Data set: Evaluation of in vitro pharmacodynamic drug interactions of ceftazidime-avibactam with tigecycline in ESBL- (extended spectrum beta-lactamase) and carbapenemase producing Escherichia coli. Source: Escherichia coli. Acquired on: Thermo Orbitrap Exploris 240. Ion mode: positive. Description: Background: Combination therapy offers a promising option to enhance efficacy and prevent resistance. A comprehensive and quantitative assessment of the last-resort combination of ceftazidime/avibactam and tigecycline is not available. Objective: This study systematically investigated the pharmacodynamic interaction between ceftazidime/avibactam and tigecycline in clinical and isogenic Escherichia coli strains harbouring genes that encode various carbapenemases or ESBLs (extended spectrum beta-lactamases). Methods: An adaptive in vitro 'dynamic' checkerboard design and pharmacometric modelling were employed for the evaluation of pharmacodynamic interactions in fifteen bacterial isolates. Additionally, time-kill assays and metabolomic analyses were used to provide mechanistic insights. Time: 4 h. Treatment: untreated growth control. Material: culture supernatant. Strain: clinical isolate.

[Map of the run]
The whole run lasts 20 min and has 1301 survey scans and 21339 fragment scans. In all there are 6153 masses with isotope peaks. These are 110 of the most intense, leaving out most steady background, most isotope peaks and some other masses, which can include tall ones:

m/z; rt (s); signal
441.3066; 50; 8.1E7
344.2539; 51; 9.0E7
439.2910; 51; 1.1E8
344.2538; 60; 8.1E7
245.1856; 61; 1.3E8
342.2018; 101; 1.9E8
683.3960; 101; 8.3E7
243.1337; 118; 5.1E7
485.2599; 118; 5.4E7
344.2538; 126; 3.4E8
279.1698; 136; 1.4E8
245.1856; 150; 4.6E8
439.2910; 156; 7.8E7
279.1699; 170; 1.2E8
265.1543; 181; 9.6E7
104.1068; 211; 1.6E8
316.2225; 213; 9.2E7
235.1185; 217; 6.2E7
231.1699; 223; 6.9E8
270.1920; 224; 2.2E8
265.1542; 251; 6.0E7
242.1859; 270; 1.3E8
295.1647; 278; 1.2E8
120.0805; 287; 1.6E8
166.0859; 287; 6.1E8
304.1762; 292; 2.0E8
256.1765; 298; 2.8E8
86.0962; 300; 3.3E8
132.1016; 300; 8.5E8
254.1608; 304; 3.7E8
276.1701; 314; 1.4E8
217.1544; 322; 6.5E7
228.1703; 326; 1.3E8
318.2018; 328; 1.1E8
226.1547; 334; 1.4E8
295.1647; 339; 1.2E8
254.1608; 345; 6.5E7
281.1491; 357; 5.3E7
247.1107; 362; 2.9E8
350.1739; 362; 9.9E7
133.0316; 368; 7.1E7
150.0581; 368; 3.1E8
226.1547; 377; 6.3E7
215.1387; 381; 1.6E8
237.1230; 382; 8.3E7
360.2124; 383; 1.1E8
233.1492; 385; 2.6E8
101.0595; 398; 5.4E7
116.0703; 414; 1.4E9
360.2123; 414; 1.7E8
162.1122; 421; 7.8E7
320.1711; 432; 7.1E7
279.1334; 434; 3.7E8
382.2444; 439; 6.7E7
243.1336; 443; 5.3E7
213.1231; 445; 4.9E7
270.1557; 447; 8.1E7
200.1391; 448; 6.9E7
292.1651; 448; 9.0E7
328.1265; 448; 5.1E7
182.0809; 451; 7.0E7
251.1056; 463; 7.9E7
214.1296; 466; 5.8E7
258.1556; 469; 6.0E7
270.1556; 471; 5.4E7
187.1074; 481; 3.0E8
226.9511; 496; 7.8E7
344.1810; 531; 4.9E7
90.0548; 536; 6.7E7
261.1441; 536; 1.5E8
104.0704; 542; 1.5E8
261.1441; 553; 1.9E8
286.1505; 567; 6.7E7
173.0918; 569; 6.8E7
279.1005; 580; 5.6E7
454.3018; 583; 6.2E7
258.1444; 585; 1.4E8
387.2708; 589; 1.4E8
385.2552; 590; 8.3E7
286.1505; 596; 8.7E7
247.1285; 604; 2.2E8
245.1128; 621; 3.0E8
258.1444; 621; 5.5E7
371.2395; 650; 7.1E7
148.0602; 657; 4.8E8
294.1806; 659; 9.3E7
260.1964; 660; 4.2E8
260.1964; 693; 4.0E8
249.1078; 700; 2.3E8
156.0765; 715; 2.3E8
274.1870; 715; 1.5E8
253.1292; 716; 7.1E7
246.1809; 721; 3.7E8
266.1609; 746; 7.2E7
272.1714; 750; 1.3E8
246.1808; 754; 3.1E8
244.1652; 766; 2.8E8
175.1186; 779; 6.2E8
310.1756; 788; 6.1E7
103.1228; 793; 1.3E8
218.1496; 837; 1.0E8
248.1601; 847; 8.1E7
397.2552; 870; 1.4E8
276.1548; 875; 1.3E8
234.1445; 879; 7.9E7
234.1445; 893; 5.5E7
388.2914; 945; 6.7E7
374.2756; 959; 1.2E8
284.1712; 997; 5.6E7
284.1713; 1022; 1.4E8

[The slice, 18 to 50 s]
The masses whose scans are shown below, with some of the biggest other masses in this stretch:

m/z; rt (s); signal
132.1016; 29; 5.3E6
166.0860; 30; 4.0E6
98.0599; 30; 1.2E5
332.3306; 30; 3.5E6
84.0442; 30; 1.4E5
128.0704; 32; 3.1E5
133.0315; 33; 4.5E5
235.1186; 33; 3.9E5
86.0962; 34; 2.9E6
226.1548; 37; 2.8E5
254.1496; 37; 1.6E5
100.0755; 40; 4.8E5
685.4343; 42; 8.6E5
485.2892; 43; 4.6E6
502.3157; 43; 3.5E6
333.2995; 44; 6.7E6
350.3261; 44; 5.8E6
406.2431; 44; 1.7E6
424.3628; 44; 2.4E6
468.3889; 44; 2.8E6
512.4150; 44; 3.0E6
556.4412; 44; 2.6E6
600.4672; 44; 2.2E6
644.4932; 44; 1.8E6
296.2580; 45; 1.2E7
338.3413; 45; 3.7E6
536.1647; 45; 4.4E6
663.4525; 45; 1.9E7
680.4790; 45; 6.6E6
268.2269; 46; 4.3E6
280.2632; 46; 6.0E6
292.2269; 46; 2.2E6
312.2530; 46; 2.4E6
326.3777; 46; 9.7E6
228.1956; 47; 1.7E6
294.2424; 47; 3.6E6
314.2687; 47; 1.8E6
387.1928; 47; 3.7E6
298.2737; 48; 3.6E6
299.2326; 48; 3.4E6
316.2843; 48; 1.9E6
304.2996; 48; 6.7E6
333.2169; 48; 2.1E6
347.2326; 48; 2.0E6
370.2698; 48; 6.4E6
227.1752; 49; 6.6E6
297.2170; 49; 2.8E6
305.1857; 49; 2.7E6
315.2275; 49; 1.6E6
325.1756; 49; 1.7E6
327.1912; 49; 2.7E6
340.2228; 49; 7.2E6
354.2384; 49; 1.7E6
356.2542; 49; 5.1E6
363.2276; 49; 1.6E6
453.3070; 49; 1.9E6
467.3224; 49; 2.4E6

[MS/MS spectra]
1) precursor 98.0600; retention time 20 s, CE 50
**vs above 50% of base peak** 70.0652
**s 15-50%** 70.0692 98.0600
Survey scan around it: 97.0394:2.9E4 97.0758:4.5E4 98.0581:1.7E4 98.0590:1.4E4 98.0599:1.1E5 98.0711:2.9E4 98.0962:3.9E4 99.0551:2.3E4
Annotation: The ion is C5H8NO+.
Candidates, with the chance of each:
  Proline, O=C(O)C1CCCN1 as [M+H-H2O]+: 7%
  3-prop-2-enylaziridin-2-one, C=CCC1NC1=O as [M+H]+: 3%
  something else: 90%
Annotated peaks:
  98.0600 C5H8NO+ precursor
  70.0652 C4H8N+

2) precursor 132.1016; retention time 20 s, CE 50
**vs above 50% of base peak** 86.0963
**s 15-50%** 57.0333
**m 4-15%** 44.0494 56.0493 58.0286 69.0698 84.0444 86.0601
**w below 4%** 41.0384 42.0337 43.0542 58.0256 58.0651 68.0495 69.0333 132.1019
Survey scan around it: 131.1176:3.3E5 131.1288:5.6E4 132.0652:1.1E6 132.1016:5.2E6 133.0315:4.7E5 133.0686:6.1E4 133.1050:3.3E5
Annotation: Level 3: C6H13NO2 | [M+H]+ | Leucine or isomer | CC(C)CC(N)C(=O)O The spectrum does not separate it from Norleucine (CCCCC(N)C(=O)O).
Annotated peaks:
  132.1019 C6H14NO2+ precursor
  86.0963 C5H12N+
  69.0698 C5H9+
  44.0494 C2H6N+
  43.0542 C3H7+
  41.0384 C3H5+

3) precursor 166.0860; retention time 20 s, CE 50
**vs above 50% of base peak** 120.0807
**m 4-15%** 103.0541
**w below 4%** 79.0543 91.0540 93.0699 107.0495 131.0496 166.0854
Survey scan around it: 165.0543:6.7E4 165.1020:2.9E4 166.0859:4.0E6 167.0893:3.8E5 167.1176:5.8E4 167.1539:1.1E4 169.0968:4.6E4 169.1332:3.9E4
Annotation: Putatively Phenylalanine (C9H11NO2, [M+H]+): NC(Cc1ccccc1)C(=O)O A positional isomer or stereoisomer could give the same spectrum.
Annotated peaks:
  166.0854 C9H12NO2+ precursor
  131.0496 C9H7O+
  120.0807 C8H10N+
  107.0495 C7H7O+
  103.0541 C8H7+
  93.0699 C7H9+
  91.0540 C7H7+
  79.0543 C6H7+

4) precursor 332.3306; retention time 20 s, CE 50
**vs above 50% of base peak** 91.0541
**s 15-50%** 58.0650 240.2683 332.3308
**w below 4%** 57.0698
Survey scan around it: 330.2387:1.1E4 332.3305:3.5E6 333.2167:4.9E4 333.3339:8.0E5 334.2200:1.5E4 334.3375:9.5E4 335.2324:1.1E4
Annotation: Benzyl-dimethyl-tetradecylammonium, CCCCCCCCCCCCCC[N+](C)(C)Cc1ccccc1 or a close isomer (C23H42N, [M]+).
Annotated peaks:
  332.3308 C23H42N+ precursor
  240.2683 C16H34N+
  91.0541 C7H7+
  58.0650 C3H8N+

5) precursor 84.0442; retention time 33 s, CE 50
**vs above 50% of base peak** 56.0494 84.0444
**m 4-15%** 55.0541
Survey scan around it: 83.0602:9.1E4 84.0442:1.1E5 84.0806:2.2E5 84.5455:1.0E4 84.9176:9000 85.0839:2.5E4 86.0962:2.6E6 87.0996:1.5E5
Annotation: The ion is C4H6NO+. Possibly formed in the source.
Annotated peaks:
  84.0444 C4H6NO+ precursor
  56.0494 C3H6N+

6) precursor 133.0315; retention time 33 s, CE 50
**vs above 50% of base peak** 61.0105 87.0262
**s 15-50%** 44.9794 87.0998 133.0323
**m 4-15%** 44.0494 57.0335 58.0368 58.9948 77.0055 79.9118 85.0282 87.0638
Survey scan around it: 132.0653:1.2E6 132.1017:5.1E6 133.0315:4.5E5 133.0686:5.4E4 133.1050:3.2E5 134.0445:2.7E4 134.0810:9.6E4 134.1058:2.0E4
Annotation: Best ion formula, uncertain: C5H9O2S+.
Annotated peaks:
  133.0323 C5H9O2S+ precursor
  87.0262 C4H7S+
  85.0282 C4H5O2+
  77.0055 C2H5OS+
  61.0105 C2H5S+
  58.9948 C2H3S+
  57.0335 C3H5O+
  44.9794 CHS+

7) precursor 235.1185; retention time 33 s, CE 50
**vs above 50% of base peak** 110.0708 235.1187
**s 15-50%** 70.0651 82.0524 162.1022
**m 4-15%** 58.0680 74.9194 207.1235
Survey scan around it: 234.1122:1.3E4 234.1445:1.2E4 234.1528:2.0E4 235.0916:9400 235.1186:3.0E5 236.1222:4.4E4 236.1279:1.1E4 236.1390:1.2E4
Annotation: [M+H]+ of C11H14N4O2. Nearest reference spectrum Cyclo(his-pro), O=C1NC(Cc2cnc[nH]2)C(=O)N2CCCC12; the fit is partial, so an isomer is as likely.
Annotated peaks:
  235.1187 C11H15N4O2+ precursor
  207.1235 C10H15N4O+
  162.1022 C9H12N3+
  110.0708 C5H8N3+
  70.0651 C4H8N+

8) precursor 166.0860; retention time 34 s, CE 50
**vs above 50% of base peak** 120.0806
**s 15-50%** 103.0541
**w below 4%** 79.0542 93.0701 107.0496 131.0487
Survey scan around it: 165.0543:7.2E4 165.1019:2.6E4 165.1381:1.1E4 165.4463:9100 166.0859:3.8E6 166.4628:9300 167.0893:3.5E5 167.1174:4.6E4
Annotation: Putatively Phenylalanine (C9H11NO2, [M+H]+): NC(Cc1ccccc1)C(=O)O.
Annotated peaks:
  131.0487 C9H7O+
  120.0806 C8H10N+
  107.0496 C7H7O+
  103.0541 C8H7+
  93.0701 C7H9+
  79.0542 C6H7+

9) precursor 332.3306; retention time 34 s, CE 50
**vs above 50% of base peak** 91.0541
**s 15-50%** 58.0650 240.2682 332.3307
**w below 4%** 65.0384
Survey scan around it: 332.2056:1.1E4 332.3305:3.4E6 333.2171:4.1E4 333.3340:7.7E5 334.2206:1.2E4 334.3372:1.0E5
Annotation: Benzyl-dimethyl-tetradecylammonium, CCCCCCCCCCCCCC[N+](C)(C)Cc1ccccc1 or a close isomer (C23H42N, [M]+). Class: Benzene and substituted derivatives.
Annotated peaks:
  332.3307 C23H42N+ precursor
  240.2682 C16H34N+
  91.0541 C7H7+
  58.0650 C3H8N+

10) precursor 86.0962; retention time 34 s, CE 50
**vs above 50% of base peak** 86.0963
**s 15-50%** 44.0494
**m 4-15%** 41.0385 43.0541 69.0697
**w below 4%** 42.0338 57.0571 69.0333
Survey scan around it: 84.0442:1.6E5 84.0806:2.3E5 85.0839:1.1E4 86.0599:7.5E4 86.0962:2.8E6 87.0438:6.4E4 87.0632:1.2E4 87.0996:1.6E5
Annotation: The ion is C5H12N+. Possibly formed in the source.
Annotated peaks:
  86.0963 C5H12N+ precursor
  69.0697 C5H9+
  44.0494 C2H6N+
  43.0541 C3H7+
  42.0338 C2H4N+
  41.0385 C3H5+

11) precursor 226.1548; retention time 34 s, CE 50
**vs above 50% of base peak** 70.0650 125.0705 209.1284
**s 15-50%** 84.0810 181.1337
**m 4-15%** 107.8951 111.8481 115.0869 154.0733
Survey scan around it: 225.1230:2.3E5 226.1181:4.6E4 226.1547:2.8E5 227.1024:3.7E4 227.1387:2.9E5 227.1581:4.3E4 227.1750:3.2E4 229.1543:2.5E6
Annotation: C11H20N3O2+; most likely C11H19N3O2 as [M+H]+. No structure assigned.
Annotated peaks:
  209.1284 C11H17N2O2+
  181.1337 C10H17N2O+
  154.0733 C7H10N2O2+•
  125.0705 C6H9N2O+
  115.0869 C5H11N2O+
  84.0810 C5H10N+
  70.0650 C4H8N+

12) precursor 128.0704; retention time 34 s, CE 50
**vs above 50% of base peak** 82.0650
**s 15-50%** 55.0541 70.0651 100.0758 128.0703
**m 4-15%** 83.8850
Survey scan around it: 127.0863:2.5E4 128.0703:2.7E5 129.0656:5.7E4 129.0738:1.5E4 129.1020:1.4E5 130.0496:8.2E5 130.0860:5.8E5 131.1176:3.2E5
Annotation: The ion is C6H10NO2+.
Candidates, with the chance of each:
  O=C(O)C1=NCCCC1 as [M+H]+: 31%
  Isoguvacine, O=C(O)C1=CCNCC1 as [M+H]+: 7%
  O=C(O)C1CCC(O)CN1 as [M+H-H2O]+: 4%
  4-Methylene-proline, C=C1CNC(C(=O)O)C1 as [M+H]+: 4%
  something else: 54%
Annotated peaks:
  128.0703 C6H10NO2+ precursor
  100.0758 C5H10NO+
  82.0650 C5H8N+
  70.0651 C4H8N+
  55.0541 C4H7+

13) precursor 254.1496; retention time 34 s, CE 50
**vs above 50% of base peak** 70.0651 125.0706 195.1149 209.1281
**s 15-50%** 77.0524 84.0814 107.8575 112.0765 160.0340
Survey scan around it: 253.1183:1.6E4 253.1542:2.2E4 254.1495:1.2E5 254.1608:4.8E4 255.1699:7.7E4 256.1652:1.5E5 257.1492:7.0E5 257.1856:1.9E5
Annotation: The ion is C12H20N3O3+. Class: Carboxylic acids and derivatives.
Annotated peaks:
  209.1281 C11H17N2O2+
  125.0706 C6H9N2O+
  112.0765 C6H10NO+
  84.0814 C5H10N+
  70.0651 C4H8N+

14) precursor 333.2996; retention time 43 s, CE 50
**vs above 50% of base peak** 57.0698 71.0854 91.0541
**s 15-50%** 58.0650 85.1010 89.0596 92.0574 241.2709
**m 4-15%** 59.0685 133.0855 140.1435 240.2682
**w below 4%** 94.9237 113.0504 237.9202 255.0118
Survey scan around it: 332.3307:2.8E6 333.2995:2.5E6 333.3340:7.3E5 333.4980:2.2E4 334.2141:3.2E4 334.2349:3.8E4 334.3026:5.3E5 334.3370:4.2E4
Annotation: Tentatively 2-[2-(2-tridecoxyethoxy)ethoxy]ethanol, CCCCCCCCCCCCCOCCOCCOCCO or a related isomer (C19H40O4, [M+H]+).
Annotated peaks:
  91.0541 C7H7+
  85.1010 C6H13+
  71.0854 C5H11+
  57.0698 C4H9+

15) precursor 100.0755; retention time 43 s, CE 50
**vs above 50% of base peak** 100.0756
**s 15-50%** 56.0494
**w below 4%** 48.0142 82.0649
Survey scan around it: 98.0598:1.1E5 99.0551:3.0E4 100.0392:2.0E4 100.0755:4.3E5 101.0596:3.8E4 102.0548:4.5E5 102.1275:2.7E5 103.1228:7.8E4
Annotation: The ion is C5H10NO+.
Annotated peaks:
  100.0756 C5H10NO+ precursor
  82.0649 C5H8N+
  56.0494 C3H6N+

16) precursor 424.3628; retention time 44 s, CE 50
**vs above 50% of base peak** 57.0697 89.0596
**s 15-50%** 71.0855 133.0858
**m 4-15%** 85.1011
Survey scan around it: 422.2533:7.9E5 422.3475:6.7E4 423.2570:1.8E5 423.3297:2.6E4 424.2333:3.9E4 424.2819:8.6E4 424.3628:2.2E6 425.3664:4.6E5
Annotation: Likely Laureth-5, CCCCCCCCCCCCOCCOCCOCCOCCOCCO or a close isomer (C22H46O6, [M+NH4]+).
Annotated peaks:
  85.1011 C6H13+
  71.0855 C5H11+
  57.0697 C4H9+

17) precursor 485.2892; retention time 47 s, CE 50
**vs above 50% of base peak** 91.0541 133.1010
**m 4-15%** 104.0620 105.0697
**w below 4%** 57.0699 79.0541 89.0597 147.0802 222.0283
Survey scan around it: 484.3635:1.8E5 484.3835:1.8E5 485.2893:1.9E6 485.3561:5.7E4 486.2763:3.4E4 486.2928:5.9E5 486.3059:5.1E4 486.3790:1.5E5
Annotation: Likely CCCc1ccc(C2OC(C(O)CO)C3OC(c4ccc(CCC)cc4)OC(CCC)C3O2)cc1 (C29H40O6, [M+H]+). Class: Benzene and substituted derivatives.
Candidates for C29H40O6 [M+H]+, with the chance of each:
  CCCc1ccc(C2OC(C(O)CO)C3OC(c4ccc(CCC)cc4)OC(CCC)C3O2)cc1: 87%
  something else: 13%
Annotated peaks:
  133.1010 C10H13+
  105.0697 C8H9+
  91.0541 C7H7+ benzyl/tropylium

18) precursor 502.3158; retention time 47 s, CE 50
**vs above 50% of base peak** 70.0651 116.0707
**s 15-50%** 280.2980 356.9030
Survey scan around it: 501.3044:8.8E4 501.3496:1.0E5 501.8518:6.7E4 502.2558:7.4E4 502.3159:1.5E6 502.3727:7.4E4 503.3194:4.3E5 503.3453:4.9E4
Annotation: Appears at about the same time as scan 17, and together they fit one molecule, C29H40O6, as [M+H]+ there and [M+NH4]+ here. So this ion is probably C29H44NO6+.
Candidates for C29H43NO6 [M+H]+, with the chance of each:
  CC(C)(C)OC(=O)N1CCC(C(=O)OC2CCC3(C)C(C2)C(=O)CC2C4CCC(=O)C4(C)CCC23)C1: 10%
  something else: 90%
Annotated peaks:
  116.0707 C5H10NO2+
  70.0651 C4H8N+

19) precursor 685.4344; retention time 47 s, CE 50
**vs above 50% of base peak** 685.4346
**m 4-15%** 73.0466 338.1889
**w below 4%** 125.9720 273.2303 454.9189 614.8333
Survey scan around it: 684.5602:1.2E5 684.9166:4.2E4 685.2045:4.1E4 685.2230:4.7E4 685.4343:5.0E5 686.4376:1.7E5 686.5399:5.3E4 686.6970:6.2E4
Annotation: The ion is C42H63NaO4P+. This ion alone may not settle the call.

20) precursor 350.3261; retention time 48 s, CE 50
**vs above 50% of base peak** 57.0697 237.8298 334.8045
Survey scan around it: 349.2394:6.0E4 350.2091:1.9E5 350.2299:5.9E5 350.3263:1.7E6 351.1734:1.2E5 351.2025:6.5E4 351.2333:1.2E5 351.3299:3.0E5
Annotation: Best ion formula, uncertain: C19H44NO4+. This ion alone may not settle the call.

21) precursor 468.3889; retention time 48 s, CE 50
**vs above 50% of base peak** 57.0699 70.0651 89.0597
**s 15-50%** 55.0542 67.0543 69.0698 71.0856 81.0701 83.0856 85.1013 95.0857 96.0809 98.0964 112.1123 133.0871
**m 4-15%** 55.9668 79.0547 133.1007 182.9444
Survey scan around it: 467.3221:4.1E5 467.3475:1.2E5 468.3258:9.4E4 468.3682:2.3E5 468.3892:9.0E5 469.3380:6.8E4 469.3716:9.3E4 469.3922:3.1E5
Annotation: The ion is C24H54NO7+. Class: Organooxygen compounds. A better scan would help confirm this.
Annotated peaks:
  133.1007 C10H13+
  95.0857 C7H11+
  85.1013 C6H13+
  83.0856 C6H11+
  81.0701 C6H9+
  79.0547 C6H7+
  71.0856 C5H11+
  69.0698 C5H9+
  67.0543 C5H7+
  57.0699 C4H9+
  55.0542 C4H7+

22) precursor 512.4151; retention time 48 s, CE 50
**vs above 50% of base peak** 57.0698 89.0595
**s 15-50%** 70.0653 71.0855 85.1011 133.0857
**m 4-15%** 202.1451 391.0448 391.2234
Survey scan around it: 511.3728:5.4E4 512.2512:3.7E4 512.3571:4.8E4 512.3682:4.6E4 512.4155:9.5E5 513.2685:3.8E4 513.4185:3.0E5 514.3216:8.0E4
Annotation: Tentatively Dodecylheptaglycol, CCCCCCCCCCCCOCCOCCOCCOCCOCCOCCOCCO or a related isomer (C26H54O8, [M+NH4]+).
Annotated peaks:
  133.0857 C6H13O3+
  89.0595 C4H9O2+
  85.1011 C6H13+
  71.0855 C5H11+
  57.0698 C4H9+

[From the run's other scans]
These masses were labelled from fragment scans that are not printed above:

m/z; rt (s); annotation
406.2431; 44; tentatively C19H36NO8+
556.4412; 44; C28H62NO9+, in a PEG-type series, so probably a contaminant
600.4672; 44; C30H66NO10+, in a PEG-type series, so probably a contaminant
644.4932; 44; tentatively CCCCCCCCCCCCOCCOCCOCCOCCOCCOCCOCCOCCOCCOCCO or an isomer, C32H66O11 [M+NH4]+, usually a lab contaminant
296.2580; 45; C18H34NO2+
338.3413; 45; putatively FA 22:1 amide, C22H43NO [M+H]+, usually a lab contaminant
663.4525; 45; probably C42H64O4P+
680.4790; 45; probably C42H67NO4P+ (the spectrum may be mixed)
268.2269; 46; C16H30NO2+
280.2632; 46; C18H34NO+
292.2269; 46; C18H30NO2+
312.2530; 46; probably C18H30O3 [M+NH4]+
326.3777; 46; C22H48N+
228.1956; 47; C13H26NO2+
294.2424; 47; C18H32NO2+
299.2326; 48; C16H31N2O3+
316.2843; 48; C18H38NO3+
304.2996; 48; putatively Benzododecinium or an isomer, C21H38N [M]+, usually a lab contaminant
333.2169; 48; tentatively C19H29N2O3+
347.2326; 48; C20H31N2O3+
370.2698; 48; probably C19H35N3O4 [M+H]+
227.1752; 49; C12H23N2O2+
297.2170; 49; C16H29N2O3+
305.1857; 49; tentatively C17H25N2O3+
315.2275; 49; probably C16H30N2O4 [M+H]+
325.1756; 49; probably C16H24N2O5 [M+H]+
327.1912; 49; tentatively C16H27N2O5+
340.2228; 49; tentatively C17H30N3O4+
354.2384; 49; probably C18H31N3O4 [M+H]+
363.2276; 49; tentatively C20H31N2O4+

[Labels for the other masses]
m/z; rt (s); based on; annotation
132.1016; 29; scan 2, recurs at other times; tentatively Leucine or an isomer, C6H13NO2 [M+H]+ (perhaps background, or a peak's tail)
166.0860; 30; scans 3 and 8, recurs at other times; putatively Phenylalanine, C9H11NO2 [M+H]+ (perhaps background, or a peak's tail)
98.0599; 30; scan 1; C5H8NO+
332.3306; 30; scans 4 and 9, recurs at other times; Benzyl-dimethyl-tetradecylammonium or an isomer, C23H42N [M]+, usually a lab contaminant (perhaps background, or a peak's tail)
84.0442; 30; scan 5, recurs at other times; C4H6NO+ (perhaps background, or a peak's tail)
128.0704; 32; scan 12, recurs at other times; C6H10NO2+ (perhaps background, or a peak's tail)
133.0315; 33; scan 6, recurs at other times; tentatively C5H9O2S+ (perhaps background, or a peak's tail)
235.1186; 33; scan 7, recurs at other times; tentatively Cyclo(his-pro) or an isomer, C11H14N4O2 [M+H]+ (perhaps background, or a peak's tail)
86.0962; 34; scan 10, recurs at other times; C5H12N+ (perhaps background, or a peak's tail)
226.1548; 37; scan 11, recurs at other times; probably C11H19N3O2 [M+H]+ (perhaps background, or a peak's tail)
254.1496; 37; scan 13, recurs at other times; C12H20N3O3+ (perhaps background, or a peak's tail)
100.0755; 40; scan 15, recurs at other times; C5H10NO+ (perhaps background, or a peak's tail)
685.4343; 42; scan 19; probably C42H63NaO4P+
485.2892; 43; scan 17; likely CCCc1ccc(C2OC(C(O)CO)C3OC(c4ccc(CCC)cc4)OC(CCC)C3O2)cc1, C29H40O6 [M+H]+
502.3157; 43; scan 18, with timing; probably [M+NH4]+ of the molecule that gives 485.2892 (C29H40O6)
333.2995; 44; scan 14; tentatively 2-[2-(2-tridecoxyethoxy)ethoxy]ethanol or an isomer, C19H40O4 [M+H]+, usually a lab contaminant
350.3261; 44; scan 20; tentatively C19H44NO4+
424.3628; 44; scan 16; likely Laureth-5 or an isomer, C22H46O6 [M+NH4]+, usually a lab contaminant
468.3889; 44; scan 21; probably C24H54NO7+, in a PEG-type series, so probably a contaminant
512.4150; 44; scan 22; tentatively Dodecylheptaglycol or an isomer, C26H54O8 [M+NH4]+, usually a lab contaminant
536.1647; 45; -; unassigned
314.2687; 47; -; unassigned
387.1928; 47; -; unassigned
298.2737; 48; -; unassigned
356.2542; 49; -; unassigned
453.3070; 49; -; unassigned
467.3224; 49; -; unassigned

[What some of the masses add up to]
- At 43 s, 2 masses probably come from one molecule, likely CCCc1ccc(C2OC(C(O)CO)C3OC(c4ccc(CCC)cc4)OC(CCC)C3O2)cc1 (C29H40O6): 485.2892 [M+H]+ and 502.3157 [M+NH4]+.